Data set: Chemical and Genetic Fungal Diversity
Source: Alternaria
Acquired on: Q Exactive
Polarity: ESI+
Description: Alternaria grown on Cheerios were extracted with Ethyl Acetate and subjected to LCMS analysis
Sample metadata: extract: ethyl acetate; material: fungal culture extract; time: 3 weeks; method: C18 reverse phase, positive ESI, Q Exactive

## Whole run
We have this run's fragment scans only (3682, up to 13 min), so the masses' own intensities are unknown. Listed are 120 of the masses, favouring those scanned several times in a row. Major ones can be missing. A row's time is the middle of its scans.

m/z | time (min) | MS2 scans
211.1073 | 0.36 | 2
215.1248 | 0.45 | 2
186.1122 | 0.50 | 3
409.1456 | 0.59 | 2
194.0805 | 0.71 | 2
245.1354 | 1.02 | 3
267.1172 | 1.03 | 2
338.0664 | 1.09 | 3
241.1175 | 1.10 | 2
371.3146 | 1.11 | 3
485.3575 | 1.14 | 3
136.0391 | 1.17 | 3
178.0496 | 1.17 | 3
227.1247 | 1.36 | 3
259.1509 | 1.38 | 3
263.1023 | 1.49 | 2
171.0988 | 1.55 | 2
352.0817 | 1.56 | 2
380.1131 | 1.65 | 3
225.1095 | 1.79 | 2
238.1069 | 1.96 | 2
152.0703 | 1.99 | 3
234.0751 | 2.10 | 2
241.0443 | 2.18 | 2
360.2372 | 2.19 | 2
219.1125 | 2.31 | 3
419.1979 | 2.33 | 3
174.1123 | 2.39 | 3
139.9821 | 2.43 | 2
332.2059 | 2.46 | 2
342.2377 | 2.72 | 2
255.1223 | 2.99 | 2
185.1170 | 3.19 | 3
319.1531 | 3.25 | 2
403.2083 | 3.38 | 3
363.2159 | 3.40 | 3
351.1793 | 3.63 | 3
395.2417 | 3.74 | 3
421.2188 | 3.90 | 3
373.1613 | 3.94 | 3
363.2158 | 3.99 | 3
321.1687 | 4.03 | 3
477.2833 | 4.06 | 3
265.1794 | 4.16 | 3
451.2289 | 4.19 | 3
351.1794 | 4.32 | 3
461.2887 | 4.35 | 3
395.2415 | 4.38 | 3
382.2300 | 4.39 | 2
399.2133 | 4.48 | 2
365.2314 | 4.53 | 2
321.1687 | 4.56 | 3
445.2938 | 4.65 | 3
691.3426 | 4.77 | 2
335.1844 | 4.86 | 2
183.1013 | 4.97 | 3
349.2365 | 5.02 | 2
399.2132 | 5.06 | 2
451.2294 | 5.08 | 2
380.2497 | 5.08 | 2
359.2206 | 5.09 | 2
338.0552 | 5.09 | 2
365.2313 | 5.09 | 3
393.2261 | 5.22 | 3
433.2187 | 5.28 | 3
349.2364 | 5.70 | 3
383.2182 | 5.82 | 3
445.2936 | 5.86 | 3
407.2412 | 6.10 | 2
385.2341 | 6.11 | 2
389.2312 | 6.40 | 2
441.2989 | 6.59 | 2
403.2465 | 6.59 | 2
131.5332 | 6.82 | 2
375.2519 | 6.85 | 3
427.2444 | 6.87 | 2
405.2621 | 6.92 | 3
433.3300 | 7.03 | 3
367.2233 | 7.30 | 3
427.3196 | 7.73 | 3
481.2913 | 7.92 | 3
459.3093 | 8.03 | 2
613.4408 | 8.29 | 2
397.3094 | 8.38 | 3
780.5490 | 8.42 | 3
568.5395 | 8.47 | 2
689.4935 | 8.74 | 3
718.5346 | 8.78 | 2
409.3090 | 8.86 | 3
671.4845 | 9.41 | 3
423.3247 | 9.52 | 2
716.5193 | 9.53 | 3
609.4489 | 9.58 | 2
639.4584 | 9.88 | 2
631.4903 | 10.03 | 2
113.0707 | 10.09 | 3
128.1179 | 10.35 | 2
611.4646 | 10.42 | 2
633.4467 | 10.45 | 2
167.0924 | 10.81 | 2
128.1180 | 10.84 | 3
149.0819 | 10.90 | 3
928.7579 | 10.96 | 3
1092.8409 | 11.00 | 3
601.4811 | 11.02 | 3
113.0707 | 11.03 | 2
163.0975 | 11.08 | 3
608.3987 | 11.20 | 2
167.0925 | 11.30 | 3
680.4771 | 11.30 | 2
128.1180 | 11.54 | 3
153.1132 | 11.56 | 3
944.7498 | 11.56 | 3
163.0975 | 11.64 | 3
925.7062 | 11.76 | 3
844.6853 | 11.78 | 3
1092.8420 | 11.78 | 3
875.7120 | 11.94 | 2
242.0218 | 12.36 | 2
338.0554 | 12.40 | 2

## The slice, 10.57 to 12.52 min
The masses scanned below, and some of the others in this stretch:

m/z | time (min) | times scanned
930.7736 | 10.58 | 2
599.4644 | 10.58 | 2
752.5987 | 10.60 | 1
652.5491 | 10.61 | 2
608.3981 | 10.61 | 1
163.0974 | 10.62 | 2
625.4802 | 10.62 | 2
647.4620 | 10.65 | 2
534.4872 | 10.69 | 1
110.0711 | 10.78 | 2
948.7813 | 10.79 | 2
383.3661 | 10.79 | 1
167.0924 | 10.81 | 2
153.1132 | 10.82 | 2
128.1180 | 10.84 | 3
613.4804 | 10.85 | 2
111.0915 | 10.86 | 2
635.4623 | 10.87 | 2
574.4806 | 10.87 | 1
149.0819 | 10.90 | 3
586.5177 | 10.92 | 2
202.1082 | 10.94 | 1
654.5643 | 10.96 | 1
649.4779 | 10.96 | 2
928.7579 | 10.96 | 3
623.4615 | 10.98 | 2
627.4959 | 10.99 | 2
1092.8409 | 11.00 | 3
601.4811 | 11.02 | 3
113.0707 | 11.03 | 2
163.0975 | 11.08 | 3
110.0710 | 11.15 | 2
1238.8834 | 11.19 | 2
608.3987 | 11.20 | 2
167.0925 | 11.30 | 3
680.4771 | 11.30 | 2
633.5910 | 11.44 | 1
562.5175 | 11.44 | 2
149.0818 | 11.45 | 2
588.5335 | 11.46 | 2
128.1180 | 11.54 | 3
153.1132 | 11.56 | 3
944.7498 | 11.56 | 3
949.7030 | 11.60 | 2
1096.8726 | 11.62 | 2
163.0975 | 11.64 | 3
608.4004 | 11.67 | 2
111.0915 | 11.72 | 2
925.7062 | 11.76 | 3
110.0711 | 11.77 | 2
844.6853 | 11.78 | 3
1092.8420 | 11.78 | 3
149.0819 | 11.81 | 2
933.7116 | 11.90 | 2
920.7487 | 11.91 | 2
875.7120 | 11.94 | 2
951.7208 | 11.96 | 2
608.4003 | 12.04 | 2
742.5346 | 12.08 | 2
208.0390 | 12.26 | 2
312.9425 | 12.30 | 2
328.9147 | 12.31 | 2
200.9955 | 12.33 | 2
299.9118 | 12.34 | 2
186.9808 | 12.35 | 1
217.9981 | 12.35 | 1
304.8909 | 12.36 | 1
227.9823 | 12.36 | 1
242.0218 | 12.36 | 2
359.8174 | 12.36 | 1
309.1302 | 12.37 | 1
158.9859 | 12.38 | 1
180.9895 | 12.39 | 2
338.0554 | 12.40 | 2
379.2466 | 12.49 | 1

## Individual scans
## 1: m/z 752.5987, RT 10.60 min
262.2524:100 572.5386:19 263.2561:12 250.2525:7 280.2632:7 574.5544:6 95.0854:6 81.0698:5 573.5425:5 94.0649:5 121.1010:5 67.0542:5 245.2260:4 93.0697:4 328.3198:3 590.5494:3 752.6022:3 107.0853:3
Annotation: Tentative composition C44H82NO8+. Confidence 0.81. Likely class: Sphingolipids.
Assigned peaks:
67.0542 C5H7+
81.0698 C6H9+
93.0697 C7H9+
94.0649 C6H8N+
95.0854 C7H11+
245.2260 C18H29+
250.2525 C17H32N+
262.2524 C18H32N+
280.2632 C18H34NO+
572.5386 C38H70NO2+
574.5544 C38H72NO2+
752.6022 precursor

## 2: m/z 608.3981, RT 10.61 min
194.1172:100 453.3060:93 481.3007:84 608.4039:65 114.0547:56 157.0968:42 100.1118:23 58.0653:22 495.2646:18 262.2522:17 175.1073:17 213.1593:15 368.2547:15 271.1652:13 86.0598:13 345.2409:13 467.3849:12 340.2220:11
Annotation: Likely formula C31H53N5O7 ([M+H]+, ion C31H54N5O7+). Confidence 0.96.
Assigned peaks:
58.0653 C3H8N+
86.0598 C4H8NO+
100.1118 C6H14N+
114.0547 C5H8NO2+
157.0968 C7H13N2O2+
175.1073 C7H15N2O3+
194.1172 C11H16NO2+
213.1593 C11H21N2O2+
262.2522 C18H32N+
271.1652 C13H23N2O4+
340.2220 C17H30N3O4+
345.2409 C22H33O3+
453.3060 C23H41N4O5+
467.3849 C27H51N2O4+
481.3007 C24H41N4O6+
608.4039 precursor
Chance of each structure for C31H53N5O7 [M+H]+:
CCC(C)C1NC(=O)C2CCCN2C(=O)C(C(C)CC)OC(=O)CCNC(=O)C(C)N(C)C(=O)C(C(C)CC)N(C)C1=O, p=0.07
CCC(C)C1N=C(O)C2CCCN2C(=O)C(CC(C)C)OC(=O)CCN=C(O)C(C)N(C)C(=O)C(C(C)CC)N(C)C1=O, p=0.06
not listed, p=0.87

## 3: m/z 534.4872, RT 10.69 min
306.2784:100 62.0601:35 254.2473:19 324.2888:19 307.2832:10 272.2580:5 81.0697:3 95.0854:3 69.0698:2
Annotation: Likely formula C34H63NO3 ([M+H]+, ion C34H64NO3+). Confidence 0.86. Likely class: Fatty Acyls.
Assigned peaks:
62.0601 C2H8NO+
254.2473 C16H32NO+
272.2580 C16H34NO2+
306.2784 C20H36NO+
324.2888 C20H38NO2+
Chance of each structure for C34H63NO3 [M+H]+:
CCCCCC=CCC=CCCCCCCCC(=O)NCCOC(=O)CCCCCCCCCCCCC (in silico), p=0.17
CCCCCC=CCC=CCCCCCCCC(=O)OCCNC(=O)CCCCCCCCCCCCC (in silico), p=0.03
not listed, p=0.80

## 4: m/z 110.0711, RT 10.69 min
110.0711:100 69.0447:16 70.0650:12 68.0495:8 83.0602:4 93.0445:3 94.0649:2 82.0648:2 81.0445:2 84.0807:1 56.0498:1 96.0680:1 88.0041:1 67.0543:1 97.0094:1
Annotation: Composition C5H8N3+; not identified further. Confidence 1.00.
Assigned peaks:
56.0498 C3H6N+
68.0495 C4H6N+
69.0447 C3H5N2+
70.0650 C4H8N+
81.0445 C4H5N2+
83.0602 C4H7N2+
93.0445 C5H5N2+
110.0711 precursor

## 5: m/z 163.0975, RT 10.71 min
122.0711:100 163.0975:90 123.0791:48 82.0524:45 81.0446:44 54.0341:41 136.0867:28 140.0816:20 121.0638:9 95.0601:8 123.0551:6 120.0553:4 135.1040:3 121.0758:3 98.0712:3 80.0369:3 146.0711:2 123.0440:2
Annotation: Composition C8H11N4+; not identified further. Confidence 1.00.
Assigned peaks:
54.0341 C3H4N+
81.0446 C4H5N2+
95.0601 C5H7N2+
122.0711 C6H8N3+
123.0791 C6H9N3+•
136.0867 C7H10N3+
163.0975 precursor

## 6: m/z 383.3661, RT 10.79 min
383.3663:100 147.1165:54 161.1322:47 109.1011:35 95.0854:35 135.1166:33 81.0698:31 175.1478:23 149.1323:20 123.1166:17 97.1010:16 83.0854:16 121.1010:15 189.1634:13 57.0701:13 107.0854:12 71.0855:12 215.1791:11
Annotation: Composition C28H47+; not identified further. Confidence 1.00. Likely class: Steroids and steroid derivatives.
Assigned peaks:
57.0701 C4H9+
71.0855 C5H11+
81.0698 C6H9+
83.0854 C6H11+
95.0854 C7H11+
97.1010 C7H13+
107.0854 C8H11+
109.1011 C8H13+
123.1166 C9H15+
135.1166 C10H15+
149.1323 C11H17+
161.1322 C12H17+
175.1478 C13H19+
189.1634 C14H21+
215.1791 C16H23+
383.3663 precursor

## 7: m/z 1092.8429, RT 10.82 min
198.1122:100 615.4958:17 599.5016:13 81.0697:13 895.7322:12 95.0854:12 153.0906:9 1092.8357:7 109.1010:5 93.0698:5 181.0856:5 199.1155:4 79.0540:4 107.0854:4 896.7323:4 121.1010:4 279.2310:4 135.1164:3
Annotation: By mass alone: 109.1010 C8H13+, 95.0854 C7H11+, 93.0698 C7H9+, 81.0697 C6H9+. No confident formula. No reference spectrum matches.

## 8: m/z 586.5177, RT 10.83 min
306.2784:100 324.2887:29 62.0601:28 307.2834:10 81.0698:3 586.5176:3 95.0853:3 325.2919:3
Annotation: Likely formula C38H67NO3 ([M+H]+, ion C38H68NO3+). Confidence 0.92.
Assigned peaks:
62.0601 C2H8NO+
306.2784 C20H36NO+
324.2887 C20H38NO2+
586.5176 precursor
Chance of each structure for C38H67NO3 [M+H]+:
CCCCCC=CCC=CCCCCCCCC(=O)NCCOC(=O)CCCCCCCC=CCC=CCCCCC (in silico), p=0.17
CCCCCC=CCC=CCCCCCCCC(=O)N(CCO)C(=O)CCCCCCCC=CCC=CCCCCC, p=0.14
not listed, p=0.69

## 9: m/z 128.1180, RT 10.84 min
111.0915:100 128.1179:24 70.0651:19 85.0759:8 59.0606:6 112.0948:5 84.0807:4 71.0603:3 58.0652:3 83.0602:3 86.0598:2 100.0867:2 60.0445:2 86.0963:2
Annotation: Composition C6H14N3+; not identified further. Confidence 1.00.
Assigned peaks:
59.0606 C2H7N2+
70.0651 C4H8N+
84.0807 C5H10N+
85.0759 C4H9N2+
111.0915 C6H11N2+
128.1179 precursor
Chance of each structure for C6H13N3 [M+H]+:
2-(2-methyl-4,5-dihydroimidazol-1-yl)ethanamine, CC1=NCCN1CCN, p=0.10
not listed, p=0.90

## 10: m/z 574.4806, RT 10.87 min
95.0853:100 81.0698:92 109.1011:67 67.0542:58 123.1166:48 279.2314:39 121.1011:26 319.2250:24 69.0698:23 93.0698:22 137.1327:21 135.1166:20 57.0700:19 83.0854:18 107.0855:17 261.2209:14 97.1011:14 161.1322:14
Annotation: Likely formula C36H60O4 ([M+NH4]+, ion C36H64NO4+). Confidence 0.94.
Assigned peaks:
57.0700 C4H9+
67.0542 C5H7+
69.0698 C5H9+
81.0698 C6H9+
83.0854 C6H11+
93.0698 C7H9+
95.0853 C7H11+
97.1011 C7H13+
107.0855 C8H11+
109.1011 C8H13+
123.1166 C9H15+
135.1166 C10H15+
137.1327 C10H17+
161.1322 C12H17+
261.2209 C18H29O+
279.2314 C18H31O2+
Chance of each structure for C36H60O4 [M+NH4]+:
CCC=CCC=CCC=CCCCCCCCC(=O)OC(C=CCC=CCCCCC)CCCCCCC(=O)O, p=0.11
CCC=CCC=CCC=CCCCCCCCC(=O)OC(C=CC=CCCCCCCCC(=O)O)CCCCC (in silico), p=0.04
CCC=CCC=CCC=CCCCCCCCC(=O)OC(C)CCCC=CCC=CCCCCCCCC(=O)O, p=0.03
CCC=CCC=CCC=CCCCCCCCC(=O)OC(CCCCC=CCC=CCCCCC)CCC(=O)O, p=0.03
not listed, p=0.79

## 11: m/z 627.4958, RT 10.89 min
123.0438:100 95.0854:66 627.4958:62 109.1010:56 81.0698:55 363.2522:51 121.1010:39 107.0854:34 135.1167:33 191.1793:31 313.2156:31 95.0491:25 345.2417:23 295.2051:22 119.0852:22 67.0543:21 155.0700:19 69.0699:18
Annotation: C40H67O5+ fits the precursor's mass; [M+H]+ of C40H66O5. Structure not assigned.
Assigned peaks:
67.0543 C5H7+
69.0699 C5H9+
81.0698 C6H9+
95.0491 C6H7O+
95.0854 C7H11+
107.0854 C8H11+
109.1010 C8H13+
119.0852 C9H11+
123.0438 C7H7O2+
135.1167 C10H15+
155.0700 C8H11O3+
191.1793 C14H23+
295.2051 C21H27O+
313.2156 C21H29O2+
345.2417 C22H33O3+
363.2522 C22H35O4+
627.4958 precursor

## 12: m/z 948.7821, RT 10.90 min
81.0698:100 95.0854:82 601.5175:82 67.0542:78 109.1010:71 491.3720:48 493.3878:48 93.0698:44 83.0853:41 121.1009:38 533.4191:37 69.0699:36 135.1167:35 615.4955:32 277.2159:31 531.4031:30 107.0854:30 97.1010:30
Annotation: Tentative composition C57H106NO9+.
Assigned peaks:
67.0542 C5H7+
69.0699 C5H9+
81.0698 C6H9+
83.0853 C6H11+
93.0698 C7H9+
95.0854 C7H11+
97.1010 C7H13+
107.0854 C8H11+
109.1010 C8H13+
135.1167 C10H15+
277.2159 C18H29O2+
491.3720 C30H51O5+
493.3878 C30H53O5+
531.4031 C33H55O5+
533.4191 C33H57O5+
601.5175 C39H69O4+
615.4955 C39H67O5+

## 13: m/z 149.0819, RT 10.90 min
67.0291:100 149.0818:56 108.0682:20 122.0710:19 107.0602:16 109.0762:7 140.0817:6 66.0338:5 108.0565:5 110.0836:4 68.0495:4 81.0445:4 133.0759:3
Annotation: Composition C7H9N4+; not identified further. Confidence 1.00.
Assigned peaks:
66.0338 C4H4N+
67.0291 C3H3N2+
107.0602 C6H7N2+
108.0682 C6H8N2+•
109.0762 C6H9N2+
122.0710 C6H8N3+
149.0818 precursor

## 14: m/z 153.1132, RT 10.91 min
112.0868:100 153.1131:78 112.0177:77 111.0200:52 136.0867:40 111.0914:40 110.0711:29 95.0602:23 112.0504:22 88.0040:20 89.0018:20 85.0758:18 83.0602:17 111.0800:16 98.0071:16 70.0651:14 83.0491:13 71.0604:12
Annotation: Composition C7H13N4+; not identified further. Confidence 0.97.
Assigned peaks:
70.0651 C4H8N+
71.0604 C3H7N2+
83.0602 C4H7N2+
85.0758 C4H9N2+
95.0602 C5H7N2+
110.0711 C5H8N3+
111.0914 C6H11N2+
112.0868 C5H10N3+
136.0867 C7H10N3+
153.1131 precursor

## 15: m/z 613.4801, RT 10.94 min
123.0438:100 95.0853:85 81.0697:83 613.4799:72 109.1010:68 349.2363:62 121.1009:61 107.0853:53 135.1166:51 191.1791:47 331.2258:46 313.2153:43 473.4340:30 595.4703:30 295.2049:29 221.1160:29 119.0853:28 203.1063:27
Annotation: Formula only (level 4): ion C39H65O5+; adduct uncertain.
Assigned peaks:
81.0697 C6H9+
95.0853 C7H11+
107.0853 C8H11+
109.1010 C8H13+
119.0853 C9H11+
123.0438 C7H7O2+
135.1166 C10H15+
191.1791 C14H23+
203.1063 C13H15O2+
221.1160 C13H17O3+
295.2049 C21H27O+
313.2153 C21H29O2+
331.2258 C21H31O3+
349.2363 C21H33O4+
473.4340 C32H57O2+
595.4703 C39H63O4+
613.4799 precursor

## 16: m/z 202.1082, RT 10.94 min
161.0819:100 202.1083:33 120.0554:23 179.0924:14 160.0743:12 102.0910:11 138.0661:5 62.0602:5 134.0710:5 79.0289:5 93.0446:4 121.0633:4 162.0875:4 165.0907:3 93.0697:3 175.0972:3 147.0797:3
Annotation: Composition C10H12N5+; not identified further. Confidence 0.99.
Assigned peaks:
79.0289 C4H3N2+
93.0446 C5H5N2+
120.0554 C6H6N3+
134.0710 C7H8N3+
160.0743 C8H8N4+•
161.0819 C8H9N4+
202.1083 precursor

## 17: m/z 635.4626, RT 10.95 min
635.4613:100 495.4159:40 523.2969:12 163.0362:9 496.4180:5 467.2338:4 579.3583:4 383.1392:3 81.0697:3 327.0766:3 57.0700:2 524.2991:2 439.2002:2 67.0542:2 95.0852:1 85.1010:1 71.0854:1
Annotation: By mass alone: 81.0697 C6H9+, 57.0700 C4H9+. No confident formula. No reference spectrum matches.

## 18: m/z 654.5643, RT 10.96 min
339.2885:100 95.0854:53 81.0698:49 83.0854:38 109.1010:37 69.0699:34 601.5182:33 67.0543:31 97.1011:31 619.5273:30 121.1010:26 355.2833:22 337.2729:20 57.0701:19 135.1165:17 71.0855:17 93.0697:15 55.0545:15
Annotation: Composition C39H76NO6+; not identified further. Confidence 0.96.
Assigned peaks:
55.0545 C4H7+
57.0701 C4H9+
67.0543 C5H7+
69.0699 C5H9+
71.0855 C5H11+
81.0698 C6H9+
83.0854 C6H11+
93.0697 C7H9+
95.0854 C7H11+
97.1011 C7H13+
109.1010 C8H13+
135.1165 C10H15+
337.2729 C21H37O3+
339.2885 C21H39O3+
355.2833 C21H39O4+
601.5182 C39H69O4+
619.5273 C39H71O5+

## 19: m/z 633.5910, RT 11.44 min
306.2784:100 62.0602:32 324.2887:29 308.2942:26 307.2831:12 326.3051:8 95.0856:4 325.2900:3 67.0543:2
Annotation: Tentative composition C40H77N2O3+. Another ion of the same compound would help confirm this. Confidence 0.57.
Assigned peaks:
62.0602 C2H8NO+
95.0856 C7H11+
306.2784 C20H36NO+
308.2942 C20H38NO+
324.2887 C20H38NO2+
326.3051 C20H40NO2+

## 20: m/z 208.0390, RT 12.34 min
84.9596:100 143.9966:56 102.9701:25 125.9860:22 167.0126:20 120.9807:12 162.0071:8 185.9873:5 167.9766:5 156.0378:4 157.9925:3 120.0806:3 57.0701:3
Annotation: Reads as calcium adduct ion (CaC7H10N3O2+). Confidence 0.63.

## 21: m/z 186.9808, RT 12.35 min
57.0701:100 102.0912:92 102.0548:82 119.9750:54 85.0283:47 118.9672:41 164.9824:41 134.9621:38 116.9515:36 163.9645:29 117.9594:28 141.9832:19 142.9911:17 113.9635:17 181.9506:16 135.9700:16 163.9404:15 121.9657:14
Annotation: Reads as calcium adduct ion (CaC7H3N2O2+). This scan alone may not settle the call. Confidence 0.79.

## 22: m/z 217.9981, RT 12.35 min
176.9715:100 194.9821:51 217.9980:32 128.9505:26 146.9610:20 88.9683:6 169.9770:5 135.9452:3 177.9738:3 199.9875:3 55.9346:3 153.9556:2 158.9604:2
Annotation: Reads as inorganic or metal-containing ion. Confidence 0.80.

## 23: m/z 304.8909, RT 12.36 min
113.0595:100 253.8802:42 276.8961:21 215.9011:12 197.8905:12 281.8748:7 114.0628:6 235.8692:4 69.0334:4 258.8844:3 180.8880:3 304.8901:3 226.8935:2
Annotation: Reads as inorganic or metal-containing ion. Confidence 0.80.

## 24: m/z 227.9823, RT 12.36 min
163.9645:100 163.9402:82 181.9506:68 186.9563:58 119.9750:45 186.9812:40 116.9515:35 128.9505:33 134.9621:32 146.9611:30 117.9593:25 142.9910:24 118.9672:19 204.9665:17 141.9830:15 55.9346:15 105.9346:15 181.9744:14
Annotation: Reads as inorganic or metal-containing ion. Confidence 0.80.

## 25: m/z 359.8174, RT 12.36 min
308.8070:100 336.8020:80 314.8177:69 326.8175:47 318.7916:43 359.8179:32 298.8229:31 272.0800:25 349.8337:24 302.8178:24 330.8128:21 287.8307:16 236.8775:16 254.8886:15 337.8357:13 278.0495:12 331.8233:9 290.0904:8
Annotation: Reads as inorganic or metal-containing ion. Confidence 0.80.

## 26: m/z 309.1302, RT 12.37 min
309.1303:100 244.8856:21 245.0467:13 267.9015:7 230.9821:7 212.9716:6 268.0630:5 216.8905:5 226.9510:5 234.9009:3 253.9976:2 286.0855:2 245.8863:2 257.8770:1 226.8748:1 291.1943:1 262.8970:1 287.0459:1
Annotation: Tentative composition C14H22NaO6+. Another ion of the same compound would help confirm this.

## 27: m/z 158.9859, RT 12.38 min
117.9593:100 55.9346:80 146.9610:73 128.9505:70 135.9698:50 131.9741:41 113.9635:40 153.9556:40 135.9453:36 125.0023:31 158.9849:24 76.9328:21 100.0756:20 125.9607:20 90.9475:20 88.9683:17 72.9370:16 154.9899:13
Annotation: Reads as inorganic or metal-containing ion. Confidence 0.80.

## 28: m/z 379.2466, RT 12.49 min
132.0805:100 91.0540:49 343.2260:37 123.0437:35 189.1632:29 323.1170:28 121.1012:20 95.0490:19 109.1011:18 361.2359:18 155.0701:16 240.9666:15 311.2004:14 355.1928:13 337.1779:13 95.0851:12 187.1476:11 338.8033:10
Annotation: Likely formula C22H34O5 ([M+H]+, ion C22H35O5+). Confidence 0.97. Likely class: Prenol lipids.
Assigned peaks:
91.0540 C7H7+
95.0490 C6H7O+
95.0851 C7H11+
109.1011 C8H13+
123.0437 C7H7O2+
155.0701 C8H11O3+
187.1476 C14H19+
189.1632 C14H21+
311.2004 C21H27O2+
343.2260 C22H31O3+
361.2359 C22H33O4+

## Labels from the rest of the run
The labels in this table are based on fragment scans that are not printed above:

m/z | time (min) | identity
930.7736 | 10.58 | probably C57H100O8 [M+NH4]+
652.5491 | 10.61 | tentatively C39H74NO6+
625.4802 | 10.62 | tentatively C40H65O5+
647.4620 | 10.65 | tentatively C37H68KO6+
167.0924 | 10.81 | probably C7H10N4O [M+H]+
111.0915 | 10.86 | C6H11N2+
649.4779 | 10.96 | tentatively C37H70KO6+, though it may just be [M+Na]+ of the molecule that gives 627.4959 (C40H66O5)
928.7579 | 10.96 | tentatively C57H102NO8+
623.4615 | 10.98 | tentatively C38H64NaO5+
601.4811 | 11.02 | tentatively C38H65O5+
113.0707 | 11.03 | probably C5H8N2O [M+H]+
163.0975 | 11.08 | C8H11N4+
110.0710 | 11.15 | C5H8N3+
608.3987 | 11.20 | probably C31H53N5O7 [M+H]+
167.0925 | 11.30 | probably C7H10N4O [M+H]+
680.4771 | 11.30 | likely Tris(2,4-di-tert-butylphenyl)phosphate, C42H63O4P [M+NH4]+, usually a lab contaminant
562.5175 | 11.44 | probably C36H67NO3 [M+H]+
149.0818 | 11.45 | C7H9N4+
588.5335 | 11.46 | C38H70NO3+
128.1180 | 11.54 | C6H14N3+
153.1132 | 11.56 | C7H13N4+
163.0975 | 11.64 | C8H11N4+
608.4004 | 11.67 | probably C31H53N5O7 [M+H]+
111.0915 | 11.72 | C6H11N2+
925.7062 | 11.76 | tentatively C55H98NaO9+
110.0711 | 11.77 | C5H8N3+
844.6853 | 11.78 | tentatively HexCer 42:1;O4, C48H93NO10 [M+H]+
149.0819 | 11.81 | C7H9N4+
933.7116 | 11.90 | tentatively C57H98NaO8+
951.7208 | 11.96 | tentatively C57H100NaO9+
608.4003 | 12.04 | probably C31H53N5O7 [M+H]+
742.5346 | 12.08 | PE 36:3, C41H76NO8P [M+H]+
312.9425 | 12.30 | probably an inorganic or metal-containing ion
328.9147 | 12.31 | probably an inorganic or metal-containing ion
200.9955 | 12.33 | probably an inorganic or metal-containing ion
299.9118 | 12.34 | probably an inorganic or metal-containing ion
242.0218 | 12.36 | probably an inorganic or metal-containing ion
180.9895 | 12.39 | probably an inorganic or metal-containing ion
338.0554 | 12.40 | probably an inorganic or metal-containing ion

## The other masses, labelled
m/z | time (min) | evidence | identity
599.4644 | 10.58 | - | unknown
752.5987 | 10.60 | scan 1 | tentatively C44H82NO8+
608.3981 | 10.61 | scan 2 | probably C31H53N5O7 [M+H]+
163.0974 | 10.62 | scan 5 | C8H11N4+
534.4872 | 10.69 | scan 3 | probably C34H63NO3 [M+H]+
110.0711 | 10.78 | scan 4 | C5H8N3+
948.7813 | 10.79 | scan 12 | tentatively C57H106NO9+
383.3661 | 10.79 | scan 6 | C28H47+
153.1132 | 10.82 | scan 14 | C7H13N4+
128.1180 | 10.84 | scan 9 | C6H14N3+
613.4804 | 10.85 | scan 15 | C39H65O5+
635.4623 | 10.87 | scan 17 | unknown
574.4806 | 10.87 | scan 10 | probably C36H60O4 [M+NH4]+
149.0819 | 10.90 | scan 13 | C7H9N4+
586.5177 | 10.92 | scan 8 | probably C38H67NO3 [M+H]+
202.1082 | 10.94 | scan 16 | C10H12N5+
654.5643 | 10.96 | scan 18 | C39H76NO6+
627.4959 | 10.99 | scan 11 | probably C40H66O5 [M+H]+
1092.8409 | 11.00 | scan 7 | unknown
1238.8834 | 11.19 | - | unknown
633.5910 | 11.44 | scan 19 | tentatively C40H77N2O3+
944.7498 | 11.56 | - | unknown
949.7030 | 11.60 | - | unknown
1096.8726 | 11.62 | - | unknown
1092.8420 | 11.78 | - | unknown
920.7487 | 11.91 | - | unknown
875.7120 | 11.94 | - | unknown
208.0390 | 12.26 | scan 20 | probably a calcium adduct ion
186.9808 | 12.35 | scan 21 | probably a calcium adduct ion
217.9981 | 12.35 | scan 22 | probably an inorganic or metal-containing ion
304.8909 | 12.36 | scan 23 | probably an inorganic or metal-containing ion
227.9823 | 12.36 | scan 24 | probably an inorganic or metal-containing ion
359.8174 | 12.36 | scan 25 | probably an inorganic or metal-containing ion
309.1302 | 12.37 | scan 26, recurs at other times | tentatively C14H22NaO6+ (perhaps background, or a peak's tail)
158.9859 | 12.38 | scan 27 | probably an inorganic or metal-containing ion
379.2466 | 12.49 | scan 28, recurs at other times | probably C22H34O5 [M+H]+ (perhaps background, or a peak's tail)